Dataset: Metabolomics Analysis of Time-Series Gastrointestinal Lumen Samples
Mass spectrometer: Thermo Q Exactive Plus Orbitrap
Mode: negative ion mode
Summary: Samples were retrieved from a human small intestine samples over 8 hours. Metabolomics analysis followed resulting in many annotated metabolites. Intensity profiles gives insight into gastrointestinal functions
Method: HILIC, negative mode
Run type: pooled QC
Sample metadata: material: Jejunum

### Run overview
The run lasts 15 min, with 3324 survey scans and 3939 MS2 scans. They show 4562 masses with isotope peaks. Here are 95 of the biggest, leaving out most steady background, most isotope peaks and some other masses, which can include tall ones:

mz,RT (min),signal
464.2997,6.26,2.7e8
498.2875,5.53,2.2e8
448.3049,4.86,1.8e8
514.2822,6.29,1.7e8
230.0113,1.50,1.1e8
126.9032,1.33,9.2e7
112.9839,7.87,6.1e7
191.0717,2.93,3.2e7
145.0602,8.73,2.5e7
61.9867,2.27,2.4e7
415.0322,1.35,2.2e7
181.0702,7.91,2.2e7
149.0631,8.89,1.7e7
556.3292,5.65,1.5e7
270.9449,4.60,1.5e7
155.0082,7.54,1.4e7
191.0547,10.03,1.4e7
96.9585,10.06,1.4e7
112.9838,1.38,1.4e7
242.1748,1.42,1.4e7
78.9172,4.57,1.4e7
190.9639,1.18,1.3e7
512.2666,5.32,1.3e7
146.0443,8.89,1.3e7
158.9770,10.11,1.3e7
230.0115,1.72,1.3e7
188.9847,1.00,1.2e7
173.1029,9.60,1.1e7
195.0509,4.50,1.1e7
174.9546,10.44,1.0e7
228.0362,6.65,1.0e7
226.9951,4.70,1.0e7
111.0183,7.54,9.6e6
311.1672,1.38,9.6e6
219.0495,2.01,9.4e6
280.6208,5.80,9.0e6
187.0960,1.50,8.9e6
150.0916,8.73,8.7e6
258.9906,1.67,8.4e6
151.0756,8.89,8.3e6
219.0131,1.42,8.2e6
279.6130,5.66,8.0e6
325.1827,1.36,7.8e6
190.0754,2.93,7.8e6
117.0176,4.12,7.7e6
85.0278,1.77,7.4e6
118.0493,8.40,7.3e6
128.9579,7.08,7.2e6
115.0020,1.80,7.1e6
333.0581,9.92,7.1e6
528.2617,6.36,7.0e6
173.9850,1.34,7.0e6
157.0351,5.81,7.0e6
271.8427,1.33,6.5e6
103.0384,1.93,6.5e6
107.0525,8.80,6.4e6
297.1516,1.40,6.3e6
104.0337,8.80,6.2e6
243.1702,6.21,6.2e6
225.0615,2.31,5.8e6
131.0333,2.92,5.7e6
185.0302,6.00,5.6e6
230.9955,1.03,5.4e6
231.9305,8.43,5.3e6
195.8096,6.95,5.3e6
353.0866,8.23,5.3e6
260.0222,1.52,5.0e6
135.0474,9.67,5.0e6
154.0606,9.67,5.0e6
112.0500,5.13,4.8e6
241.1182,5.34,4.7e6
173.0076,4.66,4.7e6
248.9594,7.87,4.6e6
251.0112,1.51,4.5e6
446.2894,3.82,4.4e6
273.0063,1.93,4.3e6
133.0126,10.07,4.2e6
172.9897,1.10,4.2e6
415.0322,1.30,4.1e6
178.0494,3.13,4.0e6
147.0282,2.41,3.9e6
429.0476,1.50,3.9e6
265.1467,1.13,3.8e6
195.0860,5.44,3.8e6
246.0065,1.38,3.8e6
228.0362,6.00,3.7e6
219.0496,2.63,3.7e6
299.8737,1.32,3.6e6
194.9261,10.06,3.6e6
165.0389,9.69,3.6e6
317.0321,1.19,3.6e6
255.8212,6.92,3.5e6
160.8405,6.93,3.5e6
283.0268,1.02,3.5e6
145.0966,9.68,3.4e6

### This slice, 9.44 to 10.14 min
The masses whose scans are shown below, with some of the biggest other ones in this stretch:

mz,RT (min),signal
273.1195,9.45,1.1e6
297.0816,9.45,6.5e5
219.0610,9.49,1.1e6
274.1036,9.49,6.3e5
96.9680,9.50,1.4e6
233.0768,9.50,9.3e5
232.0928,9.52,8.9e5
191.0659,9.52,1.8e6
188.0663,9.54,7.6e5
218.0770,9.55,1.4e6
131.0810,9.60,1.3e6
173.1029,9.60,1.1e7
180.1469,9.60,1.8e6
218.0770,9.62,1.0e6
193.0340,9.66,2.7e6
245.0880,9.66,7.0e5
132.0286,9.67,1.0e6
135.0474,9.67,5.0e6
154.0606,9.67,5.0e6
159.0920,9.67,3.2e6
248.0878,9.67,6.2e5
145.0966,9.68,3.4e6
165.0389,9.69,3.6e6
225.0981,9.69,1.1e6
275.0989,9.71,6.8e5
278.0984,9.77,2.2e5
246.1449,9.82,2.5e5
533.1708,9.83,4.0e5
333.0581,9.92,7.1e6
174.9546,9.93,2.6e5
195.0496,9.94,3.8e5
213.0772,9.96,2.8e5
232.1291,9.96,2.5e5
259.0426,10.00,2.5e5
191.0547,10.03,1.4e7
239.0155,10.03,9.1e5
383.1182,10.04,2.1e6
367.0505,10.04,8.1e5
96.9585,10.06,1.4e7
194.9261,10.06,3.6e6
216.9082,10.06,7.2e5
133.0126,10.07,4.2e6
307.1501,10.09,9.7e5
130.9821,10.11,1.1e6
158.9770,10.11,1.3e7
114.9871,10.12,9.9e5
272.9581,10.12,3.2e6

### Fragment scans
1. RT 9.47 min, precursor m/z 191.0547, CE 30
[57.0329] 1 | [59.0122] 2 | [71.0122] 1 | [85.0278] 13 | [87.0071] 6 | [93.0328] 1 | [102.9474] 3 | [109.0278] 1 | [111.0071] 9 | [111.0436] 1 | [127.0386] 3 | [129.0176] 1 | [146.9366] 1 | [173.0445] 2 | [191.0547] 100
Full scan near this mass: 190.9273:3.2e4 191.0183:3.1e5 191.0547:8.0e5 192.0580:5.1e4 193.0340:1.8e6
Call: Level 3: C7H12O6 | [M-H]- | Quinic acid or isomer | OC1C(O)CC(O)(C(=O)O)CC1O.
Peak assignments: 59.0122 = C2H3O2-; 71.0122 = C3H3O2-; 85.0278 = C4H5O2-; 87.0071 = C3H3O3-; 93.0328 = C6H5O-; 109.0278 = C6H5O2-; 111.0436 = C6H7O2-; 127.0386 = C6H7O3-; 173.0445 = C7H9O5-; 191.0547 = C7H11O6- precursor

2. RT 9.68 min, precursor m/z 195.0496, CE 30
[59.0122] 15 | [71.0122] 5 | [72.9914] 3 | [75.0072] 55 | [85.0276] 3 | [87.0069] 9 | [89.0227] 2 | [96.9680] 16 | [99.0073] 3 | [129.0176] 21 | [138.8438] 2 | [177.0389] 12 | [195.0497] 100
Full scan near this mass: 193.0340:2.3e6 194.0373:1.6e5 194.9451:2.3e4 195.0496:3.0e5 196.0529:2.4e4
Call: C6H12O7, [M-H]-: Gluconic acid or an isomer (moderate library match). C(O)(C(O)CO)C(O)C(O)C(=O)O.
Peak assignments: 59.0122 = C2H3O2-; 71.0122 = C3H3O2-; 72.9914 = C2HO3-; 75.0072 = C2H3O3-; 85.0276 = C4H5O2-; 87.0069 = C3H3O3-; 89.0227 = C3H5O3-; 99.0073 = C4H3O3-; 129.0176 = C5H5O4-; 177.0389 = C6H9O6-; 195.0497 = C6H11O7- precursor

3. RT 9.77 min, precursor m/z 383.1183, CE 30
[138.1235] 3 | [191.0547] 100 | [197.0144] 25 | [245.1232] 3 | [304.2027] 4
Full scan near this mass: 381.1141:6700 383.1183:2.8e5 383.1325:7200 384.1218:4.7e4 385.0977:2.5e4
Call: Composition C14H23O12-; not identified further. A better scan would help confirm this.
Peak assignments: 191.0547 = C7H11O6-

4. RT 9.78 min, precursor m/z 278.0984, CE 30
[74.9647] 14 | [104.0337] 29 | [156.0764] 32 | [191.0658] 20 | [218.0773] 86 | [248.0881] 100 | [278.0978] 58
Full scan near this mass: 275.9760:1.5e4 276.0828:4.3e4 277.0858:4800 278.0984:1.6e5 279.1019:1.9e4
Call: [M+CH3COO]- of C7H13N3O5; a weak lead is Ser-Asn, NC(=O)CC(NC(=O)C(N)CO)C(=O)O or something close to it. This ion alone may not settle the call.
Peak assignments: 104.0337 = C3H6NO3-; 156.0764 = C6H10N3O2-; 191.0658 = C6H11N2O5-; 248.0881 = C8H14N3O6-; 278.0978 = C9H16N3O7- precursor

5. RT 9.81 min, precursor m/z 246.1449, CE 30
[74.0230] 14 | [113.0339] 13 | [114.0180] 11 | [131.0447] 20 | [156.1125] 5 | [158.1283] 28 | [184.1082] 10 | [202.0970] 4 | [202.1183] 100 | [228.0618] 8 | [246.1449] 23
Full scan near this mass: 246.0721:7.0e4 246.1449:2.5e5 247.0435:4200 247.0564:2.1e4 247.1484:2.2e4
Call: [M-H]- of C10H21N3O4; a weak lead is Lysyl threonine, CC(O)C(NC(=O)C(N)CCCCN)C(=O)O or something close to it.
Peak assignments: 74.0230 = C2H4NO2-; 113.0339 = C4H5N2O2-; 114.0180 = C4H4NO3-; 131.0447 = C4H7N2O3-; 156.1125 = C7H14N3O-; 158.1283 = C7H16N3O-; 184.1082 = C8H14N3O2-; 202.1183 = C8H16N3O3-; 246.1449 = C10H20N3O4- precursor

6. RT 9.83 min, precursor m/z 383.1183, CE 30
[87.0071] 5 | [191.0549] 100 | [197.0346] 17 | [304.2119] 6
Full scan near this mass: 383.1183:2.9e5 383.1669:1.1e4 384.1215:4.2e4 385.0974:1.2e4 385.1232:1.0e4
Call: Ion formula probably C14H23O12-. A better scan would help confirm this.
Peak assignments: 87.0071 = C3H3O3-; 191.0549 = C7H11O6-

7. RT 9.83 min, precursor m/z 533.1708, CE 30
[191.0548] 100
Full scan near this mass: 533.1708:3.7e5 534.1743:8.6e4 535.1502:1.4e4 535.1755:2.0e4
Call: Ion formula probably C19H33O17-. A better scan would help confirm this.
Peak assignments: 191.0548 = C7H11O6-

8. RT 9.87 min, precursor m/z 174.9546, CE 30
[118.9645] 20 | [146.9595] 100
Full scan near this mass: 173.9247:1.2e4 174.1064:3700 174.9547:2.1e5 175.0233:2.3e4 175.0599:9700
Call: Likely inorganic or metal-containing ion. A better scan would help confirm this.

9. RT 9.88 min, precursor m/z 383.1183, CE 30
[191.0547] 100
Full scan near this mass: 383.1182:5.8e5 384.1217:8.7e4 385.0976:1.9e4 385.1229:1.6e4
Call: Ion formula probably C14H23O12-. A better scan would help confirm this.
Peak assignments: 191.0547 = C7H11O6-

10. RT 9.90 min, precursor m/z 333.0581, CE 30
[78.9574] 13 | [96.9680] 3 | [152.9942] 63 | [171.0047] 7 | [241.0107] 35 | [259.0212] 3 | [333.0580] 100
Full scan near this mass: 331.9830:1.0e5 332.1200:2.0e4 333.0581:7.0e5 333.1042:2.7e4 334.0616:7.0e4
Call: Ion C9H18O11P-, likely [M-H]- of C9H19O11P; structure open.
Peak assignments: 78.9574 = O3P-; 96.9680 = H2O4P-; 152.9942 = C3H6O5P-; 171.0047 = C3H8O6P-; 241.0107 = C6H10O8P-; 259.0212 = C6H12O9P-; 333.0580 = C9H18O11P- precursor
Possible structures for C9H19O11P [M-H]- (probability): Glycerylphosphoinositol, O=P(O)(OCC(O)CO)OC1C(O)C(O)C(O)C(O)C1O (0.49); O=P(O)(OCC(O)CO)OC1OC(CO)C(O)C(O)C1O (0.07); O=P(O)(OC(CO)CO)OC1C(O)C(O)C(O)C(O)C1O (in silico) (0.03); something else (0.41)

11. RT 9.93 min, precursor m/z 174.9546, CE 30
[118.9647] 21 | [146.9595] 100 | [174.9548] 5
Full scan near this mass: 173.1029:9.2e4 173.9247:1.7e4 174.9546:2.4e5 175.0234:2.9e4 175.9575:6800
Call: Likely inorganic or metal-containing ion. A better scan would help confirm this.

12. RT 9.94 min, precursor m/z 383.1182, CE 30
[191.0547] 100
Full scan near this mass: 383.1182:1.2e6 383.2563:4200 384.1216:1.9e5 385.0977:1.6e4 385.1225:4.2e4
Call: Ion formula probably C14H23O12-.
Peak assignments: 191.0547 = C7H11O6-

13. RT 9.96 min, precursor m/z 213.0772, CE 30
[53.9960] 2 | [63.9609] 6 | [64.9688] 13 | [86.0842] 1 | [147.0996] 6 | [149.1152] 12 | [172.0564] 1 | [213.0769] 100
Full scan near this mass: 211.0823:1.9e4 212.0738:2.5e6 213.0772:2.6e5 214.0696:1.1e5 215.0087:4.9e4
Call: Tentative formulas, best first: C7H17O5S- 0.41. Low-mass fragments fit 149.1152 C7H17O3-.

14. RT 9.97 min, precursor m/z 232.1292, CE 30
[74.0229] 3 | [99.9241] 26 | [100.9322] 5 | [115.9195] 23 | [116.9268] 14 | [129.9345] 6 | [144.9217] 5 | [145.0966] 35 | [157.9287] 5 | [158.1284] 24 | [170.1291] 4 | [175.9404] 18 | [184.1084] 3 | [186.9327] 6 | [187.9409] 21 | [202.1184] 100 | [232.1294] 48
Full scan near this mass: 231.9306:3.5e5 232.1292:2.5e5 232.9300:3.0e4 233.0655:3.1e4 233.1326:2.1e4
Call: Tentative formulas, best first: C9H18N3O4- 0.29. Losses from the precursor: CH2O to 202.1184. The spectrum may be mixed.

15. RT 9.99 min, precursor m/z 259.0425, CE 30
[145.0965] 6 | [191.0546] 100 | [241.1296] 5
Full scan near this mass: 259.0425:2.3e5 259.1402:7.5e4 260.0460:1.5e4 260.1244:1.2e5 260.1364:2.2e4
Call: This mass peaks at the same time as that of scan 1, and together they fit one molecule, C7H12O6, as [M-H]- there and [M-H+HCOONa]- here. Likely Quinic acid, O=C(O)C1(O)CC(O)C(O)C(O)C1 (C7H12O6, [M-H+HCOONa]-). This ion alone may not settle the call.
Peak assignments: 191.0546 = C7H11O6- quinate

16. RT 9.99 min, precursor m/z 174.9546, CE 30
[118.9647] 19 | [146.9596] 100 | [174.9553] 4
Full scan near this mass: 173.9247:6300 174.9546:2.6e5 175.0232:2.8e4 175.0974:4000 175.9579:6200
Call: Likely inorganic or metal-containing ion. A better scan would help confirm this.

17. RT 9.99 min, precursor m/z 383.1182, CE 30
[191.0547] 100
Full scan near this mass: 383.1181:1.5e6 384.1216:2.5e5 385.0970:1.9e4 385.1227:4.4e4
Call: Comes out with scan 15, and the two masses fit one molecule, C7H12O6, as [M-H+HCOONa]- there and [2M-H]- here. So this ion is probably C14H23O12-.
Peak assignments: 191.0547 = C7H11O6-

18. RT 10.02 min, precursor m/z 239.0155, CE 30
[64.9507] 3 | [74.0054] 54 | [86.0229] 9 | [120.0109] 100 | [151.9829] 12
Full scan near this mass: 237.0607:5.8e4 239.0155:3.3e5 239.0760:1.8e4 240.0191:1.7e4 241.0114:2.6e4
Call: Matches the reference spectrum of Cystine. Formula C6H12N2O4S2, ion [M-H]-, structure NC(CSSCC(N)C(=O)O)C(=O)O.
Peak assignments: 64.9507 = HS2-; 74.0054 = C2H4NS-; 86.0229 = C3H4NO2-; 120.0109 = C3H6NO2S-; 151.9829 = C3H6NO2S2-

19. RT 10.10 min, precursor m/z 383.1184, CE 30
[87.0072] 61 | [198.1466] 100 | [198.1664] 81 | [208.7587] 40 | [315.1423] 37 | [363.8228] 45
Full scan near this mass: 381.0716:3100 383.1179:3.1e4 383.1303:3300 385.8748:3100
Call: Elutes with scan 15, and together they fit one molecule, C7H12O6, as [M-H+HCOONa]- there and [2M-H]- here. The ion is then C14H23O12-.

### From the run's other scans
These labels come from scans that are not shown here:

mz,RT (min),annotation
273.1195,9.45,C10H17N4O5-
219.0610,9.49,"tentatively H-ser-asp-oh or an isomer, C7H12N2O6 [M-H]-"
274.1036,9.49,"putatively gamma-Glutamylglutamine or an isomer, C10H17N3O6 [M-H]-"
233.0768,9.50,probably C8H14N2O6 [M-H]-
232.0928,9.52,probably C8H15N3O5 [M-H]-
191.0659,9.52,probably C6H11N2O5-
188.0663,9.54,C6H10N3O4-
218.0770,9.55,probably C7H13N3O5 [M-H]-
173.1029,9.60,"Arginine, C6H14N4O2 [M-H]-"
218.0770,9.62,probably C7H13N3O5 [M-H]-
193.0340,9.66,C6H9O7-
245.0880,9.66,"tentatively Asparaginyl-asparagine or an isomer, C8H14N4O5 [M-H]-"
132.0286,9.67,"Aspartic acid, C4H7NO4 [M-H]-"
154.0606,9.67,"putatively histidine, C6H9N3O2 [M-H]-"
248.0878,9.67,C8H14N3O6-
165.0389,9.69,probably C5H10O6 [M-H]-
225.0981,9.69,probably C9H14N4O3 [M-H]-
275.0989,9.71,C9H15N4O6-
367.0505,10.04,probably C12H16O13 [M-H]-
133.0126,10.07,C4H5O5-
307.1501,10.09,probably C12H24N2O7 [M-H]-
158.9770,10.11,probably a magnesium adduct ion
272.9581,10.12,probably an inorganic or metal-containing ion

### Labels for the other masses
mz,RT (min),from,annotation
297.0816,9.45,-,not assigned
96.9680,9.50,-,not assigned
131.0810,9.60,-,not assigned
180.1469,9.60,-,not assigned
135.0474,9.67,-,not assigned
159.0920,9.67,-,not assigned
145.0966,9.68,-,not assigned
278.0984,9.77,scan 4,"tentatively Ser-Asn or an isomer, C7H13N3O5 [M+CH3COO]-"
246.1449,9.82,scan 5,"tentatively Lysyl threonine or an isomer, C10H21N3O4 [M-H]-"
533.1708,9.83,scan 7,tentatively C19H33O17-
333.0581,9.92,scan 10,probably C9H19O11P [M-H]-
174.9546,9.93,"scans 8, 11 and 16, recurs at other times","probably an inorganic or metal-containing ion (perhaps background, or a peak's tail)"
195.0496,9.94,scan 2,"tentatively Gluconic acid or an isomer, C6H12O7 [M-H]-"
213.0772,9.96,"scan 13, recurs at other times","not assigned (perhaps background, or a peak's tail)"
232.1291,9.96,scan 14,not assigned
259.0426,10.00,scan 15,"likely Quinic acid, C7H12O6 [M-H+HCOONa]-"
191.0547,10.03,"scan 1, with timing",probably [M-H]- of the molecule that gives 259.0426 (likely Quinic acid)
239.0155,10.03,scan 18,"putatively Cystine, C6H12N2O4S2 [M-H]-"
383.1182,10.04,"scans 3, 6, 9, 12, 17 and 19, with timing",probably [2M-H]- of the molecule that gives 259.0426 (likely Quinic acid)
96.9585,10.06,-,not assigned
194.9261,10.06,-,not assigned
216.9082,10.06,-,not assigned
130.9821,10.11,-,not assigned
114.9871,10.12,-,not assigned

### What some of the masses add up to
- At 10.00 min, 3 masses probably come from one molecule, likely Quinic acid (C7H12O6): 259.0426 [M-H+HCOONa]-, 191.0547 [M-H]- and 383.1182 [2M-H]-.